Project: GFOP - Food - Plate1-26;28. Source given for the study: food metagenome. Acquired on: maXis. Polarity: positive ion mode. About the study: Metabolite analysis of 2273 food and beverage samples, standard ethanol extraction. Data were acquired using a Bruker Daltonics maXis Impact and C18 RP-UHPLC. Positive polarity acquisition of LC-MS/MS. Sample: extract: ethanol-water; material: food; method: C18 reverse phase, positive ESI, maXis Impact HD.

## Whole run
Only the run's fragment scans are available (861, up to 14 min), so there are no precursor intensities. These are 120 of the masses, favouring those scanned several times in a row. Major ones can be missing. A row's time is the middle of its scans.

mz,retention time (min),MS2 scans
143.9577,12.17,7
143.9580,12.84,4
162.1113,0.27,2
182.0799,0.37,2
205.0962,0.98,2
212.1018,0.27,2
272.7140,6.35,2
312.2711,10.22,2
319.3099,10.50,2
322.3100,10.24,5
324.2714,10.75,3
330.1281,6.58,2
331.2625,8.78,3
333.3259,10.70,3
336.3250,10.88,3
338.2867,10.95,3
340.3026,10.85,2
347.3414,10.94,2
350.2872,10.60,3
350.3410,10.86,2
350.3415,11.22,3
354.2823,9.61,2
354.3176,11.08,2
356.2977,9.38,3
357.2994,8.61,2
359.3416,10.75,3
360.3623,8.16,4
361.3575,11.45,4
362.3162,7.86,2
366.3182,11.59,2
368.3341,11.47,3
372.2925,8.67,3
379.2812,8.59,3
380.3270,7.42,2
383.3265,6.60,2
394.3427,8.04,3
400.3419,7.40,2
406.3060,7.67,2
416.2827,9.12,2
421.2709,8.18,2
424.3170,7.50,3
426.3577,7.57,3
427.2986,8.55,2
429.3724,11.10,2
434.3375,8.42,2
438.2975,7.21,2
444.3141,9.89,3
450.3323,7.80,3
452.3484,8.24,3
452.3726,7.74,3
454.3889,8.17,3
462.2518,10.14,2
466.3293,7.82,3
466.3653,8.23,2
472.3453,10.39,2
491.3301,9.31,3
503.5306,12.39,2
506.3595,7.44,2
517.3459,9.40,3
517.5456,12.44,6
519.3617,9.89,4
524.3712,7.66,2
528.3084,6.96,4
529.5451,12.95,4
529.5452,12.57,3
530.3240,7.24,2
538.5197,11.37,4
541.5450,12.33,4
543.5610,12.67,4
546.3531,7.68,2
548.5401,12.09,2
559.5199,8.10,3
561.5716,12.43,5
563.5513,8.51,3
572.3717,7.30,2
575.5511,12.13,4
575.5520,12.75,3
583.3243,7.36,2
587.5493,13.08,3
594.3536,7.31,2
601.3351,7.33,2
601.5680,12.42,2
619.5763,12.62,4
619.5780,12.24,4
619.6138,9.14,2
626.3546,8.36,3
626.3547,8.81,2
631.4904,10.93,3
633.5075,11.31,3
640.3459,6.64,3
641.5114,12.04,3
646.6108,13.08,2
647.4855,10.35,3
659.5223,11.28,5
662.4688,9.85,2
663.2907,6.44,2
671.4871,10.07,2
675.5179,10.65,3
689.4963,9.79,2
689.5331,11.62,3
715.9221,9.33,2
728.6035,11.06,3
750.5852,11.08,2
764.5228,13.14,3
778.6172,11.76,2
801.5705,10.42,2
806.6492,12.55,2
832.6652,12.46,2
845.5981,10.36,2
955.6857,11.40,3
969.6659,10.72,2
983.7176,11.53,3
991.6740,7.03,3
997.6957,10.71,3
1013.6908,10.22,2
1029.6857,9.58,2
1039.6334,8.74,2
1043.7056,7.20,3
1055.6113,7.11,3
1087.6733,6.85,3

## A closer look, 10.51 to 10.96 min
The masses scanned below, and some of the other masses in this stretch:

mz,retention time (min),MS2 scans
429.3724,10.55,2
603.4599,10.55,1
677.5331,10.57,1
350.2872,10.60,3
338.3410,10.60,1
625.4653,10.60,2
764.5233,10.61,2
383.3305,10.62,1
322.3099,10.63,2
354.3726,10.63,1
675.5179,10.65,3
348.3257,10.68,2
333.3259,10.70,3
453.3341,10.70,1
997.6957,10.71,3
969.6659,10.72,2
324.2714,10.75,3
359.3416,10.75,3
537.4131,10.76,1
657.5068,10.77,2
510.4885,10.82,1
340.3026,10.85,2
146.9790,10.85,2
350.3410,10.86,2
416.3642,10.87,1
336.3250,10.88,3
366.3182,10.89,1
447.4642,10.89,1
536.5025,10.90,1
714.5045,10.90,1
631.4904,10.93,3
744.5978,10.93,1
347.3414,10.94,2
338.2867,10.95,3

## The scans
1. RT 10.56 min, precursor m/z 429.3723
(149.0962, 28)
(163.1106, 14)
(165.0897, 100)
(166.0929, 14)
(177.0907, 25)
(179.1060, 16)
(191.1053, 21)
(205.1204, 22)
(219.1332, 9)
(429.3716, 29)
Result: Fragments: 205.1204 C13H17O2+, 177.0907 C11H13O2+, 165.0897 C10H13O2+, 149.0962 C10H13O+. The ion is C29H49O2+. Confidence 0.98. Likely class: Prenol lipids.
Structure candidates for C29H48O2 [M+H]+, most likely first:
Cc1c(C)c2c(c(C)c1O)CCC(C)(C=CCC(C)CCCC(C)CCCC(C)C)O2 (0.26)
other (0.74)

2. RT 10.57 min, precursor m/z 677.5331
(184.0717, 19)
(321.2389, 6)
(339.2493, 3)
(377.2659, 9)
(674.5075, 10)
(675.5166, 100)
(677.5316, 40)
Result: The ion is C39H74NaO7+. This scan alone may not settle the call.

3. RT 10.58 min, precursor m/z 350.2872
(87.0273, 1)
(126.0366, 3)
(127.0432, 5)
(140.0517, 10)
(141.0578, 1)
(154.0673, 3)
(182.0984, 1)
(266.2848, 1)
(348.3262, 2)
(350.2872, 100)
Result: Assigned ions: 182.0984 C10H16NS+, 154.0673 C8H12NS+, 140.0517 C7H10NS+, 126.0366 C6H8NS+. Ion formula probably C22H40NS+. Confidence 0.63. Likely class: Azoles.
Structure candidates for C22H39NS [M+H]+, most likely first:
CCCCCCCCC=CCCCCCCCc1nc(C)c(C)s1 (in silico) (0.10)
CCCCCCCCC=CCCCCCCCc1nc(CC)cs1 (in silico) (0.04)
other (0.86)

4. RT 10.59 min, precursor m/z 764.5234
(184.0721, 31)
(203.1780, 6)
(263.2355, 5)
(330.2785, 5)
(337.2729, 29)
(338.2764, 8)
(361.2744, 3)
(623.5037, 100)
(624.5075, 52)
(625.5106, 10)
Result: Assigned product ions: 624.5075 C37H71NO4P+, 337.2729 C21H37O3+, 184.0721 C5H15NO4P+. The ion is C43H75NO8P+. Confidence 1.00. Likely class: Glycerophospholipids.

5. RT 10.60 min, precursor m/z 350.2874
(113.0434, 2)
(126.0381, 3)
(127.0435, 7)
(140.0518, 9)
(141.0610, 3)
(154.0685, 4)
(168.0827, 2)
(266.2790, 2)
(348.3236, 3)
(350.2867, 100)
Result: Peaks explained: 168.0827 C9H14NS+, 154.0685 C8H12NS+, 140.0518 C7H10NS+. Ion formula probably C22H40NS+. Confidence 0.63. Likely class: Azoles.
Structure candidates for C22H39NS [M+H]+, most likely first:
CCCCCCCCC=CCCCCCCCc1nc(C)c(C)s1 (in silico) (0.10)
CCCCCCCCC=CCCCCCCCc1nc(CC)cs1 (in silico) (0.04)
other (0.86)

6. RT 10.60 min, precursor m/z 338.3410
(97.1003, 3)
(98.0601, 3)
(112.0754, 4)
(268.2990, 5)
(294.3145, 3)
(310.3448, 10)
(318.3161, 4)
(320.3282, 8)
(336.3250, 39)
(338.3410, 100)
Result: Assigned product ions: 320.3282 C22H42N+, 310.3448 C21H44N+, 294.3145 C20H40N+, 268.2990 C18H38N+, 112.0754 C6H10NO+, 98.0601 C5H8NO+. Ion C22H44NO+, likely [M+H]+ of C22H43NO; structure open.

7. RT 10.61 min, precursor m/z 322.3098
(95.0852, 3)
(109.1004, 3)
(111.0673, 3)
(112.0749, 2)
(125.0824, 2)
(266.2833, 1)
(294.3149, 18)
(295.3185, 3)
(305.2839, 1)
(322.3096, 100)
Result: Assigned product ions: 294.3149 C20H40N+, 266.2833 C18H36N+, 112.0749 C6H10NO+, 109.1004 C8H13+, 95.0852 C7H11+. Ion C21H40NO+, likely [M+H]+ of C21H39NO; structure open. Confidence 0.78.

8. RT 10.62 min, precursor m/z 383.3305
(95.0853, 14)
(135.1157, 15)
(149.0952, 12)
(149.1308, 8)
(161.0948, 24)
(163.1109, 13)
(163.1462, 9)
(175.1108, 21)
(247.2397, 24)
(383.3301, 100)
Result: Fragment formulas: 247.2397 C18H31+, 175.1108 C12H15O+, 161.0948 C11H13O+. C27H42O, [M+H]+, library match (level 2). SMILES C12CCC(C(C)CCCC(C)C)C1(C)CCC1C2=CC=C2CC(=O)CCC21C The spectrum does not separate it from Cholest-4,6-Dien-3-One (CC(C)CCCC(C)C1CCC2C3C=CC4=CC(=O)CCC4(C)C3CCC12C).

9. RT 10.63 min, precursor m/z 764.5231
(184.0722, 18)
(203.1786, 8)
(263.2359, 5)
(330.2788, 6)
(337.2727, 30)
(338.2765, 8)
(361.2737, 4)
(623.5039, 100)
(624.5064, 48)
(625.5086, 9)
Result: Peaks explained: 337.2727 C21H37O3+, 184.0722 C5H15NO4P+. The ion is C43H75NO8P+.

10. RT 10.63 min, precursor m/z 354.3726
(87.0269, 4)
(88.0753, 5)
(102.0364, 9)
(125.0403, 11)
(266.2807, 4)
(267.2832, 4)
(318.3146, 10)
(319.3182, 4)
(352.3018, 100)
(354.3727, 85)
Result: Ion formula probably C23H48NO+. This scan alone may not settle the call.

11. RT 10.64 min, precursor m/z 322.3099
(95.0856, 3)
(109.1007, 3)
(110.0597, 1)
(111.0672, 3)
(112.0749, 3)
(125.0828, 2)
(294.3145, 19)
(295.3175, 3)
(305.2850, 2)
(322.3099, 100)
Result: Assigned ions: 294.3145 C20H40N+, 112.0749 C6H10NO+, 110.0597 C6H8NO+, 109.1007 C8H13+, 95.0856 C7H11+. Ion C21H40NO+, likely [M+H]+ of C21H39NO; structure open. Confidence 0.78.

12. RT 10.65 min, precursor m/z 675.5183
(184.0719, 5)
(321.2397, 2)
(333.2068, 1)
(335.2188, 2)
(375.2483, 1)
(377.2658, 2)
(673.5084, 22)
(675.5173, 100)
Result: Ion formula probably C39H72NaO7+. Another ion of the same compound would help confirm this.

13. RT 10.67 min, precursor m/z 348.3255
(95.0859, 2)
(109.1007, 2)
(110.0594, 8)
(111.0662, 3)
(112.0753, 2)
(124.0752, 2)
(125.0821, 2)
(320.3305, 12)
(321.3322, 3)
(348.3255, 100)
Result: Assigned product ions: 320.3305 C22H42N+, 124.0752 C7H10NO+, 112.0753 C6H10NO+, 110.0594 C6H8NO+, 109.1007 C8H13+, 95.0859 C7H11+. The ion is C23H42NO+. Confidence 0.99.

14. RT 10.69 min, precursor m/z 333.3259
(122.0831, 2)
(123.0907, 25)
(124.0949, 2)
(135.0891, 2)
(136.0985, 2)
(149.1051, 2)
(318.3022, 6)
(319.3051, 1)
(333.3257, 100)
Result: The ion is C22H41N2+. Confidence 0.99.

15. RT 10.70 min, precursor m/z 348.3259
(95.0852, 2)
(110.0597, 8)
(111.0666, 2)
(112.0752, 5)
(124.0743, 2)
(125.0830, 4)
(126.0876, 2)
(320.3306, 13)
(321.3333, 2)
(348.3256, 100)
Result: Assigned ions: 320.3306 C22H42N+, 110.0597 C6H8NO+. The ion is C23H42NO+. Confidence 0.99.

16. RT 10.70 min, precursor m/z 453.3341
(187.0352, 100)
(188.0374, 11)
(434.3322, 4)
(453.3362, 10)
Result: Ion formula probably C28H46NaO3+. Another ion of the same compound would help confirm this. Confidence 0.70.

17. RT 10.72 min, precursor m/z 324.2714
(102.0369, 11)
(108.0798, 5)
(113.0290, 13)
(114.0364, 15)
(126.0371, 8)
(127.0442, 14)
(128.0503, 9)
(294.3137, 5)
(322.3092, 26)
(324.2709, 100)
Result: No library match. No formula scored well. Fragments with one fitting formula: 108.0798 C7H10N+.

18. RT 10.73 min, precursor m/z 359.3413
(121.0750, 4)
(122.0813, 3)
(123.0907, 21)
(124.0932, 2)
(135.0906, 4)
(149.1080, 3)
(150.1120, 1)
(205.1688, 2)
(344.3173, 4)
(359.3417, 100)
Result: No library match. Tentative formulas, best first: C24H43N2+, score 0.71. If C24H43N2+: fragments: 123.0907 C7H11N2+, 121.0750 C7H9N2+.

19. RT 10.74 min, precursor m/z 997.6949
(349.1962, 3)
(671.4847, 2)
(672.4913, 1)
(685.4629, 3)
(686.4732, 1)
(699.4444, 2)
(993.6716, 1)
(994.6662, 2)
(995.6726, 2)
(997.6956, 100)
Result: Ion formula probably C57H98NaO12+.

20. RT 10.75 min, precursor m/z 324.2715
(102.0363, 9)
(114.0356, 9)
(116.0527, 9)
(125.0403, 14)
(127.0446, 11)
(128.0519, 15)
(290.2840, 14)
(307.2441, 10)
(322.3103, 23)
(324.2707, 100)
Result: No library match. No formula scored well. Mass differences fit NH3 to 307.2441.

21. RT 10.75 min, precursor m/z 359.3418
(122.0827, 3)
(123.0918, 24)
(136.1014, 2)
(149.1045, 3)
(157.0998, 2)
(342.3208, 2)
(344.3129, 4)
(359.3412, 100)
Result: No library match. Tentative formulas, best first: C24H43N2+, score 0.57. The first would be C24H42N2 as [M+H]+. If C24H43N2+: peaks explained: 157.0998 C12H13+, 123.0918 C7H11N2+.

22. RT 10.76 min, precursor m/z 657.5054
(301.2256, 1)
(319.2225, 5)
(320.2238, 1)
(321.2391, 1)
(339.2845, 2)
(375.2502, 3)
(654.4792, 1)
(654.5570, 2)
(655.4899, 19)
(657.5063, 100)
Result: Assigned product ions: 339.2845 C19H40NaO3+, 319.2225 C18H32NaO3+. The ion is C39H70NaO6+.

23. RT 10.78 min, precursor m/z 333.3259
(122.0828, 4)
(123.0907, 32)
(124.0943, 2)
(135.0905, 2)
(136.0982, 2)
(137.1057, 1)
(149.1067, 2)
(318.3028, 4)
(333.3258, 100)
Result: The ion is C22H41N2+. Confidence 0.99.

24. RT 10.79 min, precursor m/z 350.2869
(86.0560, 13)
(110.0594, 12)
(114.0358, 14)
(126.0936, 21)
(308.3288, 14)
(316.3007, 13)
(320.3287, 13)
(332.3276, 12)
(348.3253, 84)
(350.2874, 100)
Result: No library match. No formula scored well. Fragments with one fitting formula: 110.0594 C6H8NO+.

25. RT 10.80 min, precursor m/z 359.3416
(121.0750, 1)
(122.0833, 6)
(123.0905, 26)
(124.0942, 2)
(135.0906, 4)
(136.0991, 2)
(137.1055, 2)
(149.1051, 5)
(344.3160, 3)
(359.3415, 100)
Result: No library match. Tentative formulas, best first: C24H43N2+, score 0.82. The first would be C24H42N2 as [M+H]+. If C24H43N2+: fragments: 137.1055 C8H13N2+, 135.0906 C8H11N2+, 123.0905 C7H11N2+, 121.0750 C7H9N2+.

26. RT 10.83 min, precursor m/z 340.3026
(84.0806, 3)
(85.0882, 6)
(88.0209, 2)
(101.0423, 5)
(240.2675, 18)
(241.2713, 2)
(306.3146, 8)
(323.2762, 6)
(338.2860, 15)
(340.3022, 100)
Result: Fragments: 323.2762 C21H39S+, 306.3146 C21H40N+, 240.2675 C16H34N+. Ion formula probably C21H42NS+. Confidence 0.54.
Structure candidates for C21H41NS [M+H]+, most likely first:
CCCCCCCCCCCCCCCC1N=C(C)C(CC)S1 (in silico) (0.11)
other (0.89)

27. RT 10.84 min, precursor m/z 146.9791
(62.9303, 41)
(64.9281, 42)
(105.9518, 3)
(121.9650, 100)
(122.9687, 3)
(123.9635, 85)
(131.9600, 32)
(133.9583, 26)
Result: Reads as inorganic or metal-containing ion. Confidence 0.80.

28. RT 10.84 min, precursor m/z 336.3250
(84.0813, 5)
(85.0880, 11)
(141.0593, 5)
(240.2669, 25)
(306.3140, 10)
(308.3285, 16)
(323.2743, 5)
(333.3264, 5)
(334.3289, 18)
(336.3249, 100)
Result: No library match. No formula scored well. Mass differences fit CO to 308.3285, CH2O to 306.3140.

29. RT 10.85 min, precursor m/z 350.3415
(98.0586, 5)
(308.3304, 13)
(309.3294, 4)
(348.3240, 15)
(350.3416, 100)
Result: Peaks explained: 308.3304 C21H42N+, 98.0586 C5H8NO+. The ion is C23H44NO+.

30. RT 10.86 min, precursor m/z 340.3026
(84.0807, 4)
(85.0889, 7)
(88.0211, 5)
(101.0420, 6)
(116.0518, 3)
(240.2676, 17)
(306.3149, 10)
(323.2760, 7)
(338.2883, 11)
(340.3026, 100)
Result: Ion formula probably C21H42NS+. Confidence 0.54.
Structure candidates for C21H41NS [M+H]+, most likely first:
CCCCCCCCCCCCCCCC1N=C(C)C(CC)S1 (in silico) (0.11)
other (0.89)

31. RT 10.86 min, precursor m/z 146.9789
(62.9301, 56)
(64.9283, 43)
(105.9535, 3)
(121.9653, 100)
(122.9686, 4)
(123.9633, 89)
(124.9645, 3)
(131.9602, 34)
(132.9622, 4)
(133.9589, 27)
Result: Reads as inorganic or metal-containing ion. Confidence 0.80.

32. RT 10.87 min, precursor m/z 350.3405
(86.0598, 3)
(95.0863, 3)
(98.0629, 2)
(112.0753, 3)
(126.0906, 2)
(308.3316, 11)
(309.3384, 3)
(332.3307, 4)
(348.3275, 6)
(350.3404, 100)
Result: The ion is C23H44NO+. This scan alone may not settle the call.

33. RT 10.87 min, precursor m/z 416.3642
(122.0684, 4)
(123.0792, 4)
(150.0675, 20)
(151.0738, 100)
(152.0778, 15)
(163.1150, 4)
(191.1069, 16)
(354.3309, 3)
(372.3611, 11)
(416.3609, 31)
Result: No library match. Tentative formulas, best first: C26H46N3O+, score 0.09.

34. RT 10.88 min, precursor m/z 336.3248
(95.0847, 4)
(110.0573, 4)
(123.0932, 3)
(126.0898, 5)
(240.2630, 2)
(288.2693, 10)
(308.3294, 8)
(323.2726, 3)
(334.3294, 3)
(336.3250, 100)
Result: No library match. No formula scored well. Mass differences fit CO to 308.3294. Fragments with one fitting formula: 95.0847 C7H11+.

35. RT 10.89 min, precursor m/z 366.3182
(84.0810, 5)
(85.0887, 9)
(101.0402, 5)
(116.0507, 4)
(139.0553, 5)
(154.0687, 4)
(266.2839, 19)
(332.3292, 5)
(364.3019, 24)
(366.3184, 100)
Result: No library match. Tentative formulas, best first: C23H44NS+, score 0.24. Mass differences fit H2S to 332.3292. Fragments with one fitting formula: 84.0810 C5H10N+.

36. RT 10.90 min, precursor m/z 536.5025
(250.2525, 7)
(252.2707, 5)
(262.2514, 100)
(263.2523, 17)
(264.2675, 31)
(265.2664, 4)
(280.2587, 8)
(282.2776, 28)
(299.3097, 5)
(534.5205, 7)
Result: Assigned product ions: 264.2675 C18H34N+, 262.2514 C18H32N+. Lipid: Cer 34:2;O2 (C34H65NO3, [M+H]+).

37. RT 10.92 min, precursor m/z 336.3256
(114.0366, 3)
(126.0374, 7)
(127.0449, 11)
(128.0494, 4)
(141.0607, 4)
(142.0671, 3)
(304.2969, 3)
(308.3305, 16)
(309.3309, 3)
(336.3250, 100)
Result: Peaks explained: 308.3305 C21H42N+, 304.2969 C21H38N+. Ion formula probably C22H42NO+.

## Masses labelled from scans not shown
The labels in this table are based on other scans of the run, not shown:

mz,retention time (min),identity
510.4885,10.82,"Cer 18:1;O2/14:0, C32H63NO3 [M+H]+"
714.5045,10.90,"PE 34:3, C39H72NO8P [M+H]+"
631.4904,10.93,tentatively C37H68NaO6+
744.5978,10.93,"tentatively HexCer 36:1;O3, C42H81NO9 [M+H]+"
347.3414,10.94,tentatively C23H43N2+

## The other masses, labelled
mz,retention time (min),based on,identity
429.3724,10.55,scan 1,C29H49O2+
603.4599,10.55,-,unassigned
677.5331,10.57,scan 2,probably C39H74NaO7+
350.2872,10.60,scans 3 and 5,tentatively C22H40NS+
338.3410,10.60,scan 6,probably C22H43NO [M+H]+
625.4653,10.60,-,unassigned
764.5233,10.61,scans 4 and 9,C43H75NO8P+
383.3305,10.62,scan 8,"putatively CC(C)CCCC(C)C1CCC2C3=CC=C4CC(=O)CCC4(C)C3CCC21C or an isomer, C27H42O [M+H]+"
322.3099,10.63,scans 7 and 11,probably C21H39NO [M+H]+
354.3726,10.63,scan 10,tentatively C23H48NO+
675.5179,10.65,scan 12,tentatively C39H72NaO7+
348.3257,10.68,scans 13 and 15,C23H42NO+
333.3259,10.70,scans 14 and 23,C22H41N2+
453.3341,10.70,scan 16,tentatively C28H46NaO3+
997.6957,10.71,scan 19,tentatively C57H98NaO12+
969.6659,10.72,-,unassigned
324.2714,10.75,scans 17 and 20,unassigned
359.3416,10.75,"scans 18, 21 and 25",unassigned
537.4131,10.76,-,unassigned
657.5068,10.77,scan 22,probably C39H70NaO6+
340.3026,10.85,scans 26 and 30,tentatively C21H42NS+
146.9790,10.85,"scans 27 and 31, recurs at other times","probably an inorganic or metal-containing ion (perhaps background, or a peak's tail)"
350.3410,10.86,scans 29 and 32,probably C23H44NO+
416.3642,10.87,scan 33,unassigned
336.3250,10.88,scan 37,tentatively C22H42NO+
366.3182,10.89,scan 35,unassigned
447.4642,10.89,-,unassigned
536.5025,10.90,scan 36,"Cer 34:2;O2, C34H65NO3 [M+H]+"
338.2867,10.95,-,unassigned